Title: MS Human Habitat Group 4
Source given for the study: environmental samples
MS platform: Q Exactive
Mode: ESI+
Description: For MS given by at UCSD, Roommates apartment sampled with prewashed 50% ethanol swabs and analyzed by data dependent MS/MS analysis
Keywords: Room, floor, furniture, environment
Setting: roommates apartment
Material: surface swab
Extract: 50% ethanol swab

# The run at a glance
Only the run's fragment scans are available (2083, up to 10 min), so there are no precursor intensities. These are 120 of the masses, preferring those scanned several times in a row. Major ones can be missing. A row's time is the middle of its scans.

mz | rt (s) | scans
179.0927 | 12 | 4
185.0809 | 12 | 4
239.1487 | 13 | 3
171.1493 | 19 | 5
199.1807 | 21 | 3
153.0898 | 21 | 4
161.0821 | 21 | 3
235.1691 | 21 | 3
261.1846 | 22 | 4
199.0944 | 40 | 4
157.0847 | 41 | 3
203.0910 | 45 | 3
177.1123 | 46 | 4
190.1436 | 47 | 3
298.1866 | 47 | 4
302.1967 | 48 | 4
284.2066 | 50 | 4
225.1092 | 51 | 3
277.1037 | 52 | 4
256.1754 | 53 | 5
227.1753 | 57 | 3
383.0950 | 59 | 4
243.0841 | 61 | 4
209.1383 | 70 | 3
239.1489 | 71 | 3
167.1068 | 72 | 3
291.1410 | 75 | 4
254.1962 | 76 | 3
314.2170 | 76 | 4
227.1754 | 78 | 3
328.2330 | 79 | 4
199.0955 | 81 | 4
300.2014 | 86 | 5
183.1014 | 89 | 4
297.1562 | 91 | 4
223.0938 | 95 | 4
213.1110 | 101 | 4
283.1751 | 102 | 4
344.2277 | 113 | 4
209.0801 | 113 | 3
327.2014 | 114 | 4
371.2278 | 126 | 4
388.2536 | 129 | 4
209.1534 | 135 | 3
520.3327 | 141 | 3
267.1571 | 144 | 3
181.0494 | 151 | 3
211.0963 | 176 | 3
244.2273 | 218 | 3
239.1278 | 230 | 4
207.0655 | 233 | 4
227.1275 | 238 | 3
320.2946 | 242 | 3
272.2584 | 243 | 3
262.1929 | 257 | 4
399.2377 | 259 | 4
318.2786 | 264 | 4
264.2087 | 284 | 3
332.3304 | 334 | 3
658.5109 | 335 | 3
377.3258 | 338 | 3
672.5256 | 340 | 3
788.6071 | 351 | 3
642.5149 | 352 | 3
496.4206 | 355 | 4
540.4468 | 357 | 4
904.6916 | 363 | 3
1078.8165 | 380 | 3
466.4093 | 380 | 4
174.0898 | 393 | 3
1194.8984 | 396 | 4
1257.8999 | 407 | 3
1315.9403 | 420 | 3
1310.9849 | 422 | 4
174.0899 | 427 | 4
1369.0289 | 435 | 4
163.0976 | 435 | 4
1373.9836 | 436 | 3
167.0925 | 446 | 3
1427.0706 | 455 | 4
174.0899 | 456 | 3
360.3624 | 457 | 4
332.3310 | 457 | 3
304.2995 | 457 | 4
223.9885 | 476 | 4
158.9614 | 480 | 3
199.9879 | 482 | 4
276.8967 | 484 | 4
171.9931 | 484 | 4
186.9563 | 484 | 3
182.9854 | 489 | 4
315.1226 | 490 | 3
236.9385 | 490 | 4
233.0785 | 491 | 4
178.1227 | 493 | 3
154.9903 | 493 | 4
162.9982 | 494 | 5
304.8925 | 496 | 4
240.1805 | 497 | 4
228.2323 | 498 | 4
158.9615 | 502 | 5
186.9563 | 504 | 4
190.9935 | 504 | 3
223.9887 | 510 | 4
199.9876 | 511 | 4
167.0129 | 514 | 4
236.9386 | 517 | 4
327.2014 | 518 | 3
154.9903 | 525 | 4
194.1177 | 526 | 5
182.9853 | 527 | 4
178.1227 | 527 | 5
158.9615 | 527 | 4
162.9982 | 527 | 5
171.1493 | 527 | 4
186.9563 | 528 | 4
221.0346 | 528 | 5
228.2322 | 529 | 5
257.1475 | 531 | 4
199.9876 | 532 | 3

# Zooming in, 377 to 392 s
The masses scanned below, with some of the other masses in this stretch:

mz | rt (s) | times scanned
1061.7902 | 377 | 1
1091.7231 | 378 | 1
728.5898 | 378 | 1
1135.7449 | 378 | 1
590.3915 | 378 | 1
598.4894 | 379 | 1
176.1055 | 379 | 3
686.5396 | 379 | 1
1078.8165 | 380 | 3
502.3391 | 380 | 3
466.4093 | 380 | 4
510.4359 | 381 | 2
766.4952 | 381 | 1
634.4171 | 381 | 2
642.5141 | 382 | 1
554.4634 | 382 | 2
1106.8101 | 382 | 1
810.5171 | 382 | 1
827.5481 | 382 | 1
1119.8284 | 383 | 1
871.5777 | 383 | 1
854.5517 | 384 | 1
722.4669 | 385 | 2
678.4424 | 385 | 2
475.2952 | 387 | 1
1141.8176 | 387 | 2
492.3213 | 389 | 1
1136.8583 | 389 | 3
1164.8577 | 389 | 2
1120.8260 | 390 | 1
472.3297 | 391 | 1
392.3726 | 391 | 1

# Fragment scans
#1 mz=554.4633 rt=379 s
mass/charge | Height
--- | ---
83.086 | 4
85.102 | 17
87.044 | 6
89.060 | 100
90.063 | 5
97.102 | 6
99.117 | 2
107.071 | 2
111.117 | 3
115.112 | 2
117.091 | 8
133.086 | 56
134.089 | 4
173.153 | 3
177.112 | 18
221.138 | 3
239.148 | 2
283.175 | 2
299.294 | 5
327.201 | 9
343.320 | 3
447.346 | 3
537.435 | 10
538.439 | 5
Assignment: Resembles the [M+NH4]+ spectrum of Polidocanol (CCCCCCCCCCCCOCCOCCOCCOCCOCCOCCOCCOCCOCCO, m/z 600.4681); the precursor differs by -CH2O2. That gives C29H60O8 ([M+NH4]+). The scaffold is a hypothesis.
Assigned peaks:
m/z 537.435 C29H61O8+
m/z 327.201 C14H31O8+
m/z 283.175 C12H27O7+
m/z 239.148 C10H23O6+
m/z 117.091 C6H13O2+
m/z 115.112 C7H15O+
m/z 111.117 C8H15+
m/z 107.071 C4H11O3+
m/z 99.117 C7H15+
m/z 97.102 C7H13+
m/z 87.044 C4H7O2+
m/z 85.102 C6H13+
m/z 83.086 C6H11+

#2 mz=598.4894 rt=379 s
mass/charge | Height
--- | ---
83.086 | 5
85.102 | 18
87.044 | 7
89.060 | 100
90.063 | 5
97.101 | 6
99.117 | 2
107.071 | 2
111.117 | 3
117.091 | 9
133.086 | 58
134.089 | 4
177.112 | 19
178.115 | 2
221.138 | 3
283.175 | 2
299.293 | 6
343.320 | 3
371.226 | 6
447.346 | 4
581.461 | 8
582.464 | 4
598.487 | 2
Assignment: The ion is C31H68NO9+. Class: Organooxygen compounds.
Assigned peaks:
m/z 598.487 precursor
m/z 581.461 C31H65O9+
m/z 371.226 C16H35O9+
m/z 299.293 C19H39O2+
m/z 117.091 C6H13O2+
m/z 97.101 C7H13+
m/z 87.044 C4H7O2+
m/z 85.102 C6H13+
m/z 83.086 C6H11+

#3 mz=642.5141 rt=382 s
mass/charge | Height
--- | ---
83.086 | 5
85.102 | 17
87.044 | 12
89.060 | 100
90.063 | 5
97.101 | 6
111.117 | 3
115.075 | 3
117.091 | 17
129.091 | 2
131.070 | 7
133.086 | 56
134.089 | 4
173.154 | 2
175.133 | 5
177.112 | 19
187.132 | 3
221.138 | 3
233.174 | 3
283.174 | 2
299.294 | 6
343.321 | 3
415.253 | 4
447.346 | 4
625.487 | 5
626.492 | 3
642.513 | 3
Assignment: The ion is C33H72NO10+. Class: Organooxygen compounds.
Assigned peaks:
m/z 642.513 precursor
m/z 625.487 C33H69O10+
m/z 415.253 C18H39O10+
m/z 299.294 C19H39O2+
m/z 177.112 C8H17O4+
m/z 175.133 C9H19O3+
m/z 131.070 C6H11O3+
m/z 117.091 C6H13O2+
m/z 97.101 C7H13+
m/z 89.060 C4H9O2+
m/z 87.044 C4H7O2+
m/z 85.102 C6H13+
m/z 83.086 C6H11+

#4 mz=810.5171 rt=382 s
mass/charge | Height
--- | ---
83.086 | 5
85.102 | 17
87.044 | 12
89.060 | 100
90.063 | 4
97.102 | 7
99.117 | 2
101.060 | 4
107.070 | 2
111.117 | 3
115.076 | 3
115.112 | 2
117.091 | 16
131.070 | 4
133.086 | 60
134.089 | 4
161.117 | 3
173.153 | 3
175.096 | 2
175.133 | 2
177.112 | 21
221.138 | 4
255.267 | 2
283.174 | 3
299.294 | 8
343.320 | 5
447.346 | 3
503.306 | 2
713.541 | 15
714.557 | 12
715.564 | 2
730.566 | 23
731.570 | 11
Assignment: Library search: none. No formula scored well. Low-mass fragments fit 117.091 C6H13O2+, 97.102 C7H13+, 89.060 C4H9O2+, 87.044 C4H7O2+, 85.102 C6H13+.

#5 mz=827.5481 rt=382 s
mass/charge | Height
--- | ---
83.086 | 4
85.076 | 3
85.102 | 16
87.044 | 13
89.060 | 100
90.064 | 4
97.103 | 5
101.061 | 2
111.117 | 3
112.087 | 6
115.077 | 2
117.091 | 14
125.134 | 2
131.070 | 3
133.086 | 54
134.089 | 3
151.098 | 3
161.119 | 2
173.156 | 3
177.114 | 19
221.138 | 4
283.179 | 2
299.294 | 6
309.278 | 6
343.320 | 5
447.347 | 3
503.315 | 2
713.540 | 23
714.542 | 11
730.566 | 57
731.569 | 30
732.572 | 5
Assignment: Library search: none. No formula scored well. Low-mass fragments fit 117.091 C6H13O2+, 89.060 C4H9O2+, 87.044 C4H7O2+, 85.102 C6H13+.

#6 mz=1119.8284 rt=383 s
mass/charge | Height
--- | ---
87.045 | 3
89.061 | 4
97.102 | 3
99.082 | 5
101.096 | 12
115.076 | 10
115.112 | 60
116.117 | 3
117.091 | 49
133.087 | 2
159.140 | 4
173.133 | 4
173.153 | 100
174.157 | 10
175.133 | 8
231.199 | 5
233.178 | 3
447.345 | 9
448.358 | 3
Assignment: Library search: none. No formula scored well. Low-mass fragments fit 117.091 C6H13O2+, 115.112 C7H15O+, 115.076 C6H11O2+, 101.096 C6H13O+.

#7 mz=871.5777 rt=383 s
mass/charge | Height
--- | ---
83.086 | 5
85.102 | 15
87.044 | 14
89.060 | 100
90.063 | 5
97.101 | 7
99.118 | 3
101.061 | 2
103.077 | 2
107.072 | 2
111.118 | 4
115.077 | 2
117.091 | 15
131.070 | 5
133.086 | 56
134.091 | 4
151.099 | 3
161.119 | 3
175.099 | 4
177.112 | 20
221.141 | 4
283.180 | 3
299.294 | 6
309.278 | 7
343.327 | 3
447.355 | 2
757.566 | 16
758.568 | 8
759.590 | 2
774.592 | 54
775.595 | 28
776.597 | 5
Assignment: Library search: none. No formula scored well. Low-mass fragments fit 131.070 C6H11O3+, 117.091 C6H13O2+, 97.101 C7H13+, 89.060 C4H9O2+, 87.044 C4H7O2+, 85.102 C6H13+.

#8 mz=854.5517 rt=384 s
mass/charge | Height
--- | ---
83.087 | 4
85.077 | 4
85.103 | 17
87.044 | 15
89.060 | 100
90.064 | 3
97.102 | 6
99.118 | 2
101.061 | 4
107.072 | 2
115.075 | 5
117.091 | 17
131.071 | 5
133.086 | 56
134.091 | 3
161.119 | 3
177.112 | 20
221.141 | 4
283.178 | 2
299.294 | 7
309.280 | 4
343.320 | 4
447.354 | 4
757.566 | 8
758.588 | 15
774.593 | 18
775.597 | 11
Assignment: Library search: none. No formula scored well. Low-mass fragments fit 117.091 C6H13O2+, 97.102 C7H13+, 89.060 C4H9O2+, 87.044 C4H7O2+.

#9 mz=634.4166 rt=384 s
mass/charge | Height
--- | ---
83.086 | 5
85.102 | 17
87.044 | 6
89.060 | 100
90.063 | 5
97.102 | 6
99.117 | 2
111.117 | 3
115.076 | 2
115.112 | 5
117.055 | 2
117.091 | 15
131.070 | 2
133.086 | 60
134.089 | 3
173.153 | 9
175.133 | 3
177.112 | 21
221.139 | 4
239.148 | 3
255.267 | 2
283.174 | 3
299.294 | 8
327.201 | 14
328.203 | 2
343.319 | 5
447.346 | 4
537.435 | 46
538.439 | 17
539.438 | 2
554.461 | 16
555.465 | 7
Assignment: C29H64NO11S+; most likely C29H60O11S as [M+NH4]+. No structure assigned.
Assigned peaks:
m/z 537.435 C29H61O8+
m/z 343.319 C21H43O3+
m/z 327.201 C14H31O8+
m/z 299.294 C19H39O2+
m/z 177.112 C8H17O4+
m/z 173.153 C10H21O2+
m/z 117.091 C6H13O2+
m/z 115.112 C7H15O+
m/z 97.102 C7H13+
m/z 89.060 C4H9O2+
m/z 87.044 C4H7O2+
m/z 85.102 C6H13+
m/z 83.086 C6H11+
Possible structures for C29H60O11S [M+NH4]+ (probability):
CCCCCCCCCCCCCCCOCCOCCOCCOCCOCCOCCOCCOS(=O)(=O)O (in silico): 0.15
other: 0.85

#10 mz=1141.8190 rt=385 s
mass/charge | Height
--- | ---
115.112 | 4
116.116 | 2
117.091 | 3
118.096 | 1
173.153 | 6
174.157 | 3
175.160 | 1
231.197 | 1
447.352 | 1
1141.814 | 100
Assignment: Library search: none. No formula scored well. Low-mass fragments fit 117.091 C6H13O2+, 115.112 C7H15O+.

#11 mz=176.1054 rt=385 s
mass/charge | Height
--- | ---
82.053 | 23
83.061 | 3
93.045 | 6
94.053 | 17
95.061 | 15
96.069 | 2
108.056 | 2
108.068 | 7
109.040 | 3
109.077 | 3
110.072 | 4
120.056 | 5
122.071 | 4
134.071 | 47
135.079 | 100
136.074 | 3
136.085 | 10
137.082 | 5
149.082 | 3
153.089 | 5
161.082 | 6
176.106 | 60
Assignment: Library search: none. No formula scored well. Low-mass fragments fit 134.071 C7H8N3+.

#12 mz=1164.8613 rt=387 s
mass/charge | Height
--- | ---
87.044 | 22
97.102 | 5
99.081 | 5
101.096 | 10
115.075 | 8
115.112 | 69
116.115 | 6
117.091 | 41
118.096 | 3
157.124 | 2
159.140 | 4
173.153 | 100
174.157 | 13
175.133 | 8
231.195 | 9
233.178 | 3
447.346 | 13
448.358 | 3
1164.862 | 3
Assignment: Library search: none. No formula scored well. Low-mass fragments fit 117.091 C6H13O2+, 115.112 C7H15O+, 115.075 C6H11O2+, 101.096 C6H13O+, 87.044 C4H7O2+.

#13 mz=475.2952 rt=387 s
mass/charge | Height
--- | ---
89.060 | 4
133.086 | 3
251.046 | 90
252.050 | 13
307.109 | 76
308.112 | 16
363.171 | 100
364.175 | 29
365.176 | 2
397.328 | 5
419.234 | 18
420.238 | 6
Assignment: C28H44O4P+; most likely C28H43O4P as [M+H]+. No structure assigned. Class: Organic phosphoric acids and derivatives.
Assigned peaks:
m/z 419.234 C24H36O4P+
m/z 363.171 C20H28O4P+
m/z 307.109 C16H20O4P+
m/z 251.046 C12H12O4P+

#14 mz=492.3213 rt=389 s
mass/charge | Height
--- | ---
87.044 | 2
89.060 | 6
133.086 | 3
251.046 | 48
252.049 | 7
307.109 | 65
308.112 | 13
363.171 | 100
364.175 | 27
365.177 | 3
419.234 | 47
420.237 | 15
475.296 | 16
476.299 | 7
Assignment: Elutes with scan 13, and together they fit one molecule, C28H43O4P, as [M+H]+ there and [M+NH4]+ here. Tentatively bis(2,4-ditert-butylphenyl) hydrogen phosphate, CC(C)(C)c1ccc(OP(=O)(O)Oc2ccc(C(C)(C)C)cc2C(C)(C)C)c(C(C)(C)C)c1 (C28H43O4P, [M+NH4]+). Class: Organic phosphoric acids and derivatives.
Assigned peaks:
m/z 475.296 C28H44O4P+
m/z 419.234 C24H36O4P+
m/z 363.171 C20H28O4P+
m/z 307.109 C16H20O4P+
m/z 251.046 C12H12O4P+
Possible structures for C28H43O4P [M+NH4]+ (probability):
bis(2,4-ditert-butylphenyl) hydrogen phosphate, CC(C)(C)c1ccc(OP(=O)(O)Oc2ccc(C(C)(C)C)cc2C(C)(C)C)c(C(C)(C)C)c1: 0.63
bis(2,6-ditert-butylphenyl) hydrogen phosphate, CC(C)(C)c1cccc(C(C)(C)C)c1OP(=O)(O)Oc1c(C(C)(C)C)cccc1C(C)(C)C: 0.04
bis(3,5-ditert-butylphenyl) hydrogen phosphate, CC(C)(C)c1cc(OP(=O)(O)Oc2cc(C(C)(C)C)cc(C(C)(C)C)c2)cc(C(C)(C)C)c1: 0.03
other: 0.30

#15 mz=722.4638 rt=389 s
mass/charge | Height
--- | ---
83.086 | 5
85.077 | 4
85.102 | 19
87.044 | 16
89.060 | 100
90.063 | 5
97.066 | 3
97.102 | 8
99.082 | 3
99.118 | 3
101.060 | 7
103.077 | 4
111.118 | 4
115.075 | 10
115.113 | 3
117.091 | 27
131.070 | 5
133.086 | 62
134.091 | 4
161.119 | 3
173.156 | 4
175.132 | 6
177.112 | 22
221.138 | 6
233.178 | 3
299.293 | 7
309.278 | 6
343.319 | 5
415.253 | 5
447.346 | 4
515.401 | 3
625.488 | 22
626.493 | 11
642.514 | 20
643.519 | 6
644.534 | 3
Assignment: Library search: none. No formula scored well. Low-mass fragments fit 117.091 C6H13O2+, 115.075 C6H11O2+, 101.060 C5H9O2+, 97.102 C7H13+, 89.060 C4H9O2+, 87.044 C4H7O2+, 85.102 C6H13+.

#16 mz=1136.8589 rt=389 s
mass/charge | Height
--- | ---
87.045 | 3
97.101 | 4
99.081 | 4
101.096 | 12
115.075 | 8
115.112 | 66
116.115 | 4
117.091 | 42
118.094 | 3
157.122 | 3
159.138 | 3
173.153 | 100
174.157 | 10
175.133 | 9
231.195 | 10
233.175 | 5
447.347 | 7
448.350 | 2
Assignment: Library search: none. No formula scored well. Low-mass fragments fit 117.091 C6H13O2+, 115.112 C7H15O+, 115.075 C6H11O2+, 101.096 C6H13O+.

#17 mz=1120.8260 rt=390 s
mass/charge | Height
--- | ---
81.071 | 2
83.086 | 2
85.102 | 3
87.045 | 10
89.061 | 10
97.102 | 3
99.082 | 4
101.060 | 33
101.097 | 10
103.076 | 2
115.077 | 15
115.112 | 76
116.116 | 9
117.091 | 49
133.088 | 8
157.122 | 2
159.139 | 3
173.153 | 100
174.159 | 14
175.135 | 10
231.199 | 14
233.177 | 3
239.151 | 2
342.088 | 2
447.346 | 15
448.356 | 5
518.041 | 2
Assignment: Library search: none. No formula scored well. Low-mass fragments fit 117.091 C6H13O2+, 115.112 C7H15O+, 101.060 C5H9O2+.

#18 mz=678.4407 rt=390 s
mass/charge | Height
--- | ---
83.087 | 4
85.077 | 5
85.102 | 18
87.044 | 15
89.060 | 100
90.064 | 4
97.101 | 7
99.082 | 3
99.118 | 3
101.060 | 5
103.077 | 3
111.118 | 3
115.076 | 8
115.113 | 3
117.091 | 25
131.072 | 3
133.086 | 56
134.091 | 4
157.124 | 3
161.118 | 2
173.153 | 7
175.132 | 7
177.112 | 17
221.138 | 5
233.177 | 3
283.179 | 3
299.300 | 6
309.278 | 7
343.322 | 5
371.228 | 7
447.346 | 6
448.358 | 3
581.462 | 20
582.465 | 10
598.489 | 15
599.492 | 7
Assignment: C31H68NO12S+; most likely C31H64O12S as [M+NH4]+. No structure assigned.
Assigned peaks:
m/z 581.462 C31H65O9+
m/z 371.228 C16H35O9+
m/z 343.322 C21H43O3+
m/z 309.278 C20H37O2+
m/z 221.138 C10H21O5+
m/z 177.112 C8H17O4+
m/z 175.132 C9H19O3+
m/z 173.153 C10H21O2+
m/z 117.091 C6H13O2+
m/z 115.076 C6H11O2+
m/z 101.060 C5H9O2+
m/z 97.101 C7H13+
m/z 89.060 C4H9O2+
m/z 87.044 C4H7O2+
m/z 85.102 C6H13+
Possible structures for C31H64O12S [M+NH4]+ (probability):
CCCCCCCCCCCCCCCOCCOCCOCCOCCOCCOCCOCCOCCOS(=O)(=O)O (in silico): 0.17
other: 0.83

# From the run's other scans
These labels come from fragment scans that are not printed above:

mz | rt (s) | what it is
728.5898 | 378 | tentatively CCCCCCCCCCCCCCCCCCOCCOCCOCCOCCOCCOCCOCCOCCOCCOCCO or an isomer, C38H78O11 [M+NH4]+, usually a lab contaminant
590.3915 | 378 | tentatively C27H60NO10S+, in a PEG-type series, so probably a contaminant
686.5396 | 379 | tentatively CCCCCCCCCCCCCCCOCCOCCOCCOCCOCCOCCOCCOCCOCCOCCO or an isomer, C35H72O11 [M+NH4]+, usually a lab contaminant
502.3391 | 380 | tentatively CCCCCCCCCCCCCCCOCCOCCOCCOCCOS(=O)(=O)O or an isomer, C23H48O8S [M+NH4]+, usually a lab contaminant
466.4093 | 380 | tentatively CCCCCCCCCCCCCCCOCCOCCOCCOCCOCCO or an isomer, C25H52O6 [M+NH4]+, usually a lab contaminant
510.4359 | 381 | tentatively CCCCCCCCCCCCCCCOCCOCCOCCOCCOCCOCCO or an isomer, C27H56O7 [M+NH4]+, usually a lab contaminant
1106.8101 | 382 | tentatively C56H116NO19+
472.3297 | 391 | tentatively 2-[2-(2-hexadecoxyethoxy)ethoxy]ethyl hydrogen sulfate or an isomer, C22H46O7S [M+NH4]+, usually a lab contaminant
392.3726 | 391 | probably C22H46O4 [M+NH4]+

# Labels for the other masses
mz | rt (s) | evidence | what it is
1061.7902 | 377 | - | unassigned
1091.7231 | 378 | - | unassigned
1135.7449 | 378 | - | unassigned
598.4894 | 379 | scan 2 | C31H68NO9+, in a PEG-type series, so probably a contaminant
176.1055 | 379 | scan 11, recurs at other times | unassigned (perhaps background, or a peak's tail)
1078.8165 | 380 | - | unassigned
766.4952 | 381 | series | likely a PEG-type polymer or detergent, in a series 44.026 Da apart in neutral mass
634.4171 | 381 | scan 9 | probably C29H60O11S [M+NH4]+, in a PEG-type series, so probably a contaminant
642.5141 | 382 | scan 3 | C33H72NO10+, in a PEG-type series, so probably a contaminant
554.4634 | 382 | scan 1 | probably C29H60O8 [M+NH4]+, in a PEG-type series, so probably a contaminant
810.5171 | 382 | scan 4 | unassigned
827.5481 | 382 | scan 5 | unassigned
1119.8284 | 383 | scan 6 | unassigned
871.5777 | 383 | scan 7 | unassigned
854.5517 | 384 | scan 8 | unassigned
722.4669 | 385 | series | likely a PEG-type polymer or detergent, in a series 44.026 Da apart in neutral mass
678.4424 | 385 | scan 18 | probably C31H64O12S [M+NH4]+, in a PEG-type series, so probably a contaminant
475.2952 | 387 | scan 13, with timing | probably [M+H]+ of the molecule that gives 492.3213 (C28H43O4P), usually a lab contaminant
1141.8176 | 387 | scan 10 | unassigned
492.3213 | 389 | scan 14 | tentatively bis(2,4-ditert-butylphenyl) hydrogen phosphate, C28H43O4P [M+NH4]+, usually a lab contaminant
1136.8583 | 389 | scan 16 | unassigned
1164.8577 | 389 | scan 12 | unassigned
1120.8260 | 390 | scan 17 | unassigned

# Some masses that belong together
- At 389 s, 2 masses probably come from one molecule, tentatively bis(2,4-ditert-butylphenyl) hydrogen phosphate (C28H43O4P), usually a lab contaminant: 492.3213 [M+NH4]+ and 475.2952 [M+H]+.